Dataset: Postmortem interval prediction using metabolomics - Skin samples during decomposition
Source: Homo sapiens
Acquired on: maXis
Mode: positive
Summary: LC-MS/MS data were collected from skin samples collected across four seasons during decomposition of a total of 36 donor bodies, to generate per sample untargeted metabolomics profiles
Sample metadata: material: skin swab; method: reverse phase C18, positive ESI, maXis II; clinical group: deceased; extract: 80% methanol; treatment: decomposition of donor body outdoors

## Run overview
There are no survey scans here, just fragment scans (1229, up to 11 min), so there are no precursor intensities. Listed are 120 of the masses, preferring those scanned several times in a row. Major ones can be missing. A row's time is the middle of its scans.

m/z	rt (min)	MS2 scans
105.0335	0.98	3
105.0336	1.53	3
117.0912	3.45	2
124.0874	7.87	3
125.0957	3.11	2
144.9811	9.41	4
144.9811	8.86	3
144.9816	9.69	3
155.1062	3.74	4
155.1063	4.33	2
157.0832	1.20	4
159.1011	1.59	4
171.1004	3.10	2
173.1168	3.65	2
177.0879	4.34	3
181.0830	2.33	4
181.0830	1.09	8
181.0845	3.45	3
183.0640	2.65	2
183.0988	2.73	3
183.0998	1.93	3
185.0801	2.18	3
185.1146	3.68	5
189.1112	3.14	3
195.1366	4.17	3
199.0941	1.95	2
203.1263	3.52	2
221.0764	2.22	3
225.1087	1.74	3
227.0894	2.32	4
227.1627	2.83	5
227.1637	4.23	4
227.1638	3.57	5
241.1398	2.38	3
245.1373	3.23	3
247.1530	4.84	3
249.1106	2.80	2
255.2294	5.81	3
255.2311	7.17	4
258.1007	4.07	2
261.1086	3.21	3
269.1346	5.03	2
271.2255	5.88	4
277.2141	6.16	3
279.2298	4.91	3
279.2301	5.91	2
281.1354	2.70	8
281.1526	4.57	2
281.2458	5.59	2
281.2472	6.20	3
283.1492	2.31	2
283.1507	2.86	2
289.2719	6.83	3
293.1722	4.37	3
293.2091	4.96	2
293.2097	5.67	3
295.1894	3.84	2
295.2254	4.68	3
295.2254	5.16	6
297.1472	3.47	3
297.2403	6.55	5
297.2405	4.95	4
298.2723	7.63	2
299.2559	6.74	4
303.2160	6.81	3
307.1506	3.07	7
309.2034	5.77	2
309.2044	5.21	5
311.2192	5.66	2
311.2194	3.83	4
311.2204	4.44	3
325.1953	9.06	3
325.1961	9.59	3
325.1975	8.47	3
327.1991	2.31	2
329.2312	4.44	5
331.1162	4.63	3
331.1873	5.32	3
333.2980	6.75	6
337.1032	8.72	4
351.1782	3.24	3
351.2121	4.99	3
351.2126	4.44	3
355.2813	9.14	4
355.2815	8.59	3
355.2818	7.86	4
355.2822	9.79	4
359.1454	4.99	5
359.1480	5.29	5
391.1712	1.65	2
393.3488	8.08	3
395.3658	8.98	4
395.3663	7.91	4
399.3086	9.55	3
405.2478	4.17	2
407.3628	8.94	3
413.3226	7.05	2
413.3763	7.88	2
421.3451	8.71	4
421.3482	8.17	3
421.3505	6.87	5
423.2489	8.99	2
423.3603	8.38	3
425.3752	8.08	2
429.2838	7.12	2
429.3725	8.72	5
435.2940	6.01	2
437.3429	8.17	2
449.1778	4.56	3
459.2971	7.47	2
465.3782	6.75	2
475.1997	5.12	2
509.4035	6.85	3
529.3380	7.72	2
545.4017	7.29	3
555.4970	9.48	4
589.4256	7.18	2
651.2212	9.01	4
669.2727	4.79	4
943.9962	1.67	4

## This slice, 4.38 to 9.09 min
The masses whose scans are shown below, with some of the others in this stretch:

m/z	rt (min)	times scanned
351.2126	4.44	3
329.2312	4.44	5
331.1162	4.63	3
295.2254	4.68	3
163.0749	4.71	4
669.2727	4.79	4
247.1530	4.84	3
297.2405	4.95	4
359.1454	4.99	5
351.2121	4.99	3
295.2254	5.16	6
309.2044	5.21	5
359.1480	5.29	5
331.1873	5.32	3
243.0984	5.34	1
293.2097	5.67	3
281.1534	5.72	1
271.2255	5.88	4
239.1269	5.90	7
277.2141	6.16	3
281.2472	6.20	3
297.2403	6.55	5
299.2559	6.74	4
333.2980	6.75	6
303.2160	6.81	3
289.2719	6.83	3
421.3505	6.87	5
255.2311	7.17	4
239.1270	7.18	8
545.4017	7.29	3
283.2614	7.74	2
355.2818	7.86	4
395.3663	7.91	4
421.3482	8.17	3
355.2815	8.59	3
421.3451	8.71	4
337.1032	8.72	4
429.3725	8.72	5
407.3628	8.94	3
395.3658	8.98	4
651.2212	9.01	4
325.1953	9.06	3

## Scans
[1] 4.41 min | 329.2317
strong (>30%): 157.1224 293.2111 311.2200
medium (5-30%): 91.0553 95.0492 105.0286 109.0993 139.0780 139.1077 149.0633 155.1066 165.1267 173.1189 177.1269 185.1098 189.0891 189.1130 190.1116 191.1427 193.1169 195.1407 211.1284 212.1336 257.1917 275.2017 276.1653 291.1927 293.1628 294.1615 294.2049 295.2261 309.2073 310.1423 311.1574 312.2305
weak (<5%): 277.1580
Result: C18H33O5+; most likely C18H32O5 as [M+H]+. No structure assigned.
Fragment ions:
91.0553 = C7H7+
95.0492 = C6H7O+
155.1066 = C9H15O2+
157.1224 = C9H17O2+
165.1267 = C11H17O+
173.1189 = C9H17O3+
177.1269 = C12H17O+
189.1130 = C9H17O4+
257.1917 = C18H25O+
275.2017 = C18H27O2+
293.2111 = C18H29O3+
311.2200 = C18H31O4+

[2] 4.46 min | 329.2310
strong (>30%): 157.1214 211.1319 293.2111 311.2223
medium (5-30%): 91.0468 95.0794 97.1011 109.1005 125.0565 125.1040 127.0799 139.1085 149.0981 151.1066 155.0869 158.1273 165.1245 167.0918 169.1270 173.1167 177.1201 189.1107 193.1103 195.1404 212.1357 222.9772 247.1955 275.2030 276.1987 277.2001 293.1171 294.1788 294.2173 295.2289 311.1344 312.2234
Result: C18H33O5+; most likely C18H32O5 as [M+H]+. No structure assigned.
Fragment ions:
97.1011 = C7H13+
109.1005 = C8H13+
155.0869 = C12H11+
157.1214 = C9H17O2+
167.0918 = C6H15O5+
173.1167 = C9H17O3+
189.1107 = C9H17O4+
211.1319 = C12H19O3+
275.2030 = C18H27O2+
277.2001 = C14H29O5+
293.2111 = C18H29O3+
311.2223 = C18H31O4+

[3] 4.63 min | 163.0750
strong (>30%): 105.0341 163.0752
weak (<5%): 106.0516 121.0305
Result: Ion formula C10H11O2+; adduct and structure open. May be an in-source fragment.
Fragment ions:
105.0341 = C7H5O+
163.0752 = C10H11O2+ (precursor)

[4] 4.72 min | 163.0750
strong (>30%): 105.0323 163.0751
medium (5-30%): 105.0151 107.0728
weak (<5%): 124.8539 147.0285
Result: Ion formula C10H11O2+; adduct and structure open. May be an in-source fragment.
Fragment ions:
105.0323 = C7H5O+
163.0751 = C10H11O2+ (precursor)

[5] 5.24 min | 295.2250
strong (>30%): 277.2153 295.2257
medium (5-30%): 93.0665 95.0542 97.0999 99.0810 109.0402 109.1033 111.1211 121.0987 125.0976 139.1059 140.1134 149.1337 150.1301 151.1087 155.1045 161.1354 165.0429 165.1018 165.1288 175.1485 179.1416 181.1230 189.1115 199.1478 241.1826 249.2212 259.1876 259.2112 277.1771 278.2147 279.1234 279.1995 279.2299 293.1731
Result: Ion formula C18H31O3+; adduct and structure open. Likely class: Fatty Acyls.
Fragment ions:
97.0999 = C7H13+
99.0810 = C6H11O+
125.0976 = C8H13O+
149.1337 = C11H17+
165.1288 = C11H17O+
175.1485 = C13H19+
179.1416 = C12H19O+
181.1230 = C11H17O2+
199.1478 = C15H19+
241.1826 = C14H25O3+
249.2212 = C17H29O+
277.2153 = C18H29O2+
295.2257 = C18H31O3+ (precursor)

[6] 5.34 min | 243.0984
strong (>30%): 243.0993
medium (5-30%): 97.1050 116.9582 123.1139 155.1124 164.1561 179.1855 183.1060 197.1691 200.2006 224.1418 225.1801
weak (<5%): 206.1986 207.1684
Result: Ion formula C13H16NaO3+; adduct and structure open. This ion alone may not settle the call.

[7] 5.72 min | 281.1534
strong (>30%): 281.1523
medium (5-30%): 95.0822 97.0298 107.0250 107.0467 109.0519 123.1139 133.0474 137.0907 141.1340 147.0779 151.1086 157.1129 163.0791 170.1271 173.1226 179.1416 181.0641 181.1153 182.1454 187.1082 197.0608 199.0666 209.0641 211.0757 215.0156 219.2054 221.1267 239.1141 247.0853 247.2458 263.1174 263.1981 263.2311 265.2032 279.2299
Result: Best ion formula, uncertain: C19H21O2+. This scan alone may not settle the call. Much of the strong signal is not assigned to this ion.

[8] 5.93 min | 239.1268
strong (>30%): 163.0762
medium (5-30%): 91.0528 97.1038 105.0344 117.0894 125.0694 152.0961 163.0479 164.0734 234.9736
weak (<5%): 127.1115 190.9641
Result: C13H19O4+; most likely C13H18O4 as [M+H]+. No structure assigned.
Fragment ions:
91.0528 = C7H7+
105.0344 = C7H5O+
117.0894 = C6H13O2+
127.1115 = C8H15O+
163.0762 = C10H11O2+

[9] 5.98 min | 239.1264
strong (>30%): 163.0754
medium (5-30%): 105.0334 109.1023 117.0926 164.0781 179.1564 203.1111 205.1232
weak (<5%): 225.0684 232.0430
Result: C13H19O4+; most likely C13H18O4 as [M+H]+. No structure assigned. Likely class: Benzene and substituted derivatives.
Fragment ions:
105.0334 = C7H5O+
109.1023 = C8H13+
117.0926 = C6H13O2+
163.0754 = C10H11O2+

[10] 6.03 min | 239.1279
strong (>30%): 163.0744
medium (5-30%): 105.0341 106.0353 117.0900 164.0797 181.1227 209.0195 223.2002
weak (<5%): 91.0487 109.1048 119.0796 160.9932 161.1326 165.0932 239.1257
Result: C13H19O4+; most likely C13H18O4 as [M+H]+. No structure assigned.
Fragment ions:
105.0341 = C7H5O+
117.0900 = C6H13O2+
161.1326 = C12H17+
163.0744 = C10H11O2+
181.1227 = C11H17O2+
239.1257 = C13H19O4+ (precursor)

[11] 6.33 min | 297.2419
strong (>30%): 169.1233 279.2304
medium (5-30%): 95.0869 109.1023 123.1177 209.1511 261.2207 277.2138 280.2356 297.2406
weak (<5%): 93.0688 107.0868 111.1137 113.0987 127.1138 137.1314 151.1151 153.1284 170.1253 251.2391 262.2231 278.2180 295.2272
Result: Ion formula C18H33O3+; adduct and structure open.
Fragment ions:
95.0869 = C7H11+
109.1023 = C8H13+
123.1177 = C9H15+
169.1233 = C10H17O2+
261.2207 = C18H29O+
279.2304 = C18H31O2+
297.2406 = C18H33O3+ (precursor)

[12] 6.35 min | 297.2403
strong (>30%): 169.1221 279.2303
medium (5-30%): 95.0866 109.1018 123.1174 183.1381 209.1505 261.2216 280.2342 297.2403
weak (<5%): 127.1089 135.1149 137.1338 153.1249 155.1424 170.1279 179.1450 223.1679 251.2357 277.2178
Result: Ion formula C18H33O3+; adduct and structure open.
Fragment ions:
95.0866 = C7H11+
109.1018 = C8H13+
123.1174 = C9H15+
137.1338 = C10H17+
169.1221 = C10H17O2+
183.1381 = C11H19O2+
251.2357 = C17H31O+
261.2216 = C18H29O+
279.2303 = C18H31O2+
297.2403 = C18H33O3+ (precursor)

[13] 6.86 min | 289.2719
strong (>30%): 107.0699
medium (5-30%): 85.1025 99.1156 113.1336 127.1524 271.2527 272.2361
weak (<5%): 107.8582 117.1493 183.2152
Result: C17H37O3+; most likely C17H36O3 as [M+H]+. No structure assigned.
Possible structures for C17H36O3 [M+H]+ (probability):
2-(2-tridecoxyethoxy)ethanol, CCCCCCCCCCCCCOCCOCCO (0.39)
2-[2-(11-methyldodecoxy)ethoxy]ethanol, CC(C)CCCCCCCCCCOCCOCCO (0.04)
none of these (0.57)
Fragment ions:
85.1025 = C6H13+
99.1156 = C7H15+
107.0699 = C4H11O3+
113.1336 = C8H17+

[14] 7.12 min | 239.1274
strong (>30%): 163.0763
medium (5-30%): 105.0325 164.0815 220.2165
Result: C13H19O4+; most likely C13H18O4 as [M+H]+. No structure assigned. Likely class: Benzene and substituted derivatives.
Fragment ions:
105.0325 = C7H5O+
163.0763 = C10H11O2+

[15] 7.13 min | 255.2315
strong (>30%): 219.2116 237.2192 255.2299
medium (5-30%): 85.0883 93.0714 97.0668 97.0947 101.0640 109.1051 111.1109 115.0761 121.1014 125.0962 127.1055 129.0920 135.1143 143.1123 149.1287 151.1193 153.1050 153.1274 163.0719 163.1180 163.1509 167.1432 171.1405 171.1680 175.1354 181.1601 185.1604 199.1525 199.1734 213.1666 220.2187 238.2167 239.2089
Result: Ion formula C16H31O2+; adduct and structure open.
Fragment ions:
93.0714 = C7H9+
115.0761 = C6H11O2+
121.1014 = C9H13+
125.0962 = C8H13O+
129.0920 = C7H13O2+
153.1274 = C10H17O+
167.1432 = C11H19O+
181.1601 = C12H21O+
219.2116 = C16H27+
237.2192 = C16H29O+
255.2299 = C16H31O2+ (precursor)

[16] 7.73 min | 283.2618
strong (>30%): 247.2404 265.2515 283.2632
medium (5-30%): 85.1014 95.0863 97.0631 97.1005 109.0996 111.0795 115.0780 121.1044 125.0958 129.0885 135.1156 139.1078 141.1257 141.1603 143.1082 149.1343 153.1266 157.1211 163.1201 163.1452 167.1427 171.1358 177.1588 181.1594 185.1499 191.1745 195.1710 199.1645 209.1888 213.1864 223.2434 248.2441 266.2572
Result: Ion formula C18H35O2+; adduct and structure open.
Fragment ions:
85.1014 = C6H13+
95.0863 = C7H11+
97.0631 = C6H9O+
97.1005 = C7H13+
109.0996 = C8H13+
111.0795 = C7H11O+
125.0958 = C8H13O+
135.1156 = C10H15+
141.1257 = C9H17O+
143.1082 = C8H15O2+
149.1343 = C11H17+
153.1266 = C10H17O+
157.1211 = C9H17O2+
167.1427 = C11H19O+
181.1594 = C12H21O+
209.1888 = C14H25O+
213.1864 = C13H25O2+
223.2434 = C16H31+
247.2404 = C18H31+
265.2515 = C18H33O+
283.2632 = C18H35O2+ (precursor)

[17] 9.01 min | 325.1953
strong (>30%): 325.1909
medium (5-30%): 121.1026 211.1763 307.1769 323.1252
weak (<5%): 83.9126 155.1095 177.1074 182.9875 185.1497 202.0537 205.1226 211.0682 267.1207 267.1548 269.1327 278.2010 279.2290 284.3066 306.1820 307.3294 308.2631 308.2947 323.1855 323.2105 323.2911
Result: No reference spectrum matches. Formula: undetermined. Losses from the precursor: C4H8 to 269.1327. Fragments with one fitting formula: 121.1026 C9H13+.

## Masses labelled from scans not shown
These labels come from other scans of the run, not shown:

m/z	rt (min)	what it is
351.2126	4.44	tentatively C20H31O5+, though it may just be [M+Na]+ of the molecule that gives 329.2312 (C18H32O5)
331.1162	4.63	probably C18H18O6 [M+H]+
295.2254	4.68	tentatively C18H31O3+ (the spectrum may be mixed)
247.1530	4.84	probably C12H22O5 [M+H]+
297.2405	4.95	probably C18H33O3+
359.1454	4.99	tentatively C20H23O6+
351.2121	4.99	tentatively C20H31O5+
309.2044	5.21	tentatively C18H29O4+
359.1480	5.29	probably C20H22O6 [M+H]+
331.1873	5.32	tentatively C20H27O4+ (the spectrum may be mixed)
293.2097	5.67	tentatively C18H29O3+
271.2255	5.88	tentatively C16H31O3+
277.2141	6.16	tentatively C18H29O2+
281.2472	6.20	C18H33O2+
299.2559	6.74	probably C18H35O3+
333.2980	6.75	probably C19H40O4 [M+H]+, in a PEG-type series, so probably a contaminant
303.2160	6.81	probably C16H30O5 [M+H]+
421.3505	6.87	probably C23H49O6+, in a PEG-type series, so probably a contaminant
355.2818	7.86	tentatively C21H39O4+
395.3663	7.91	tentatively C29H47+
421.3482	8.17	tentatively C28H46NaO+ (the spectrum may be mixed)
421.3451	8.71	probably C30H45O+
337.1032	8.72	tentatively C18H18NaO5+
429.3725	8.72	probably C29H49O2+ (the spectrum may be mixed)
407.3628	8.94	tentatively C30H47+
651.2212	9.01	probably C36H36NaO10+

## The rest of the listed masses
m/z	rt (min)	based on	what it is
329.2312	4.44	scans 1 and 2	probably C18H32O5 [M+H]+
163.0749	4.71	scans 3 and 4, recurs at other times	C10H11O2+ (perhaps background, or a peak's tail)
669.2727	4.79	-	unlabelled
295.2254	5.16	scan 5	C18H31O3+
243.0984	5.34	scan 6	probably C13H16NaO3+
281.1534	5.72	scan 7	tentatively C19H21O2+ (the spectrum may be mixed)
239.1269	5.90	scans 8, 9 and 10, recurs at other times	probably C13H18O4 [M+H]+ (perhaps background, or a peak's tail)
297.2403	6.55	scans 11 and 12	C18H33O3+
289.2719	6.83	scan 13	probably C17H36O3 [M+H]+, in a PEG-type series, so probably a contaminant
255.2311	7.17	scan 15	C16H31O2+
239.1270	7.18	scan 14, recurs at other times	probably C13H18O4 [M+H]+ (perhaps background, or a peak's tail)
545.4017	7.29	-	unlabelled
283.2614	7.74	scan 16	C18H35O2+
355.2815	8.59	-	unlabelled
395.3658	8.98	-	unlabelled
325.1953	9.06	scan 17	unlabelled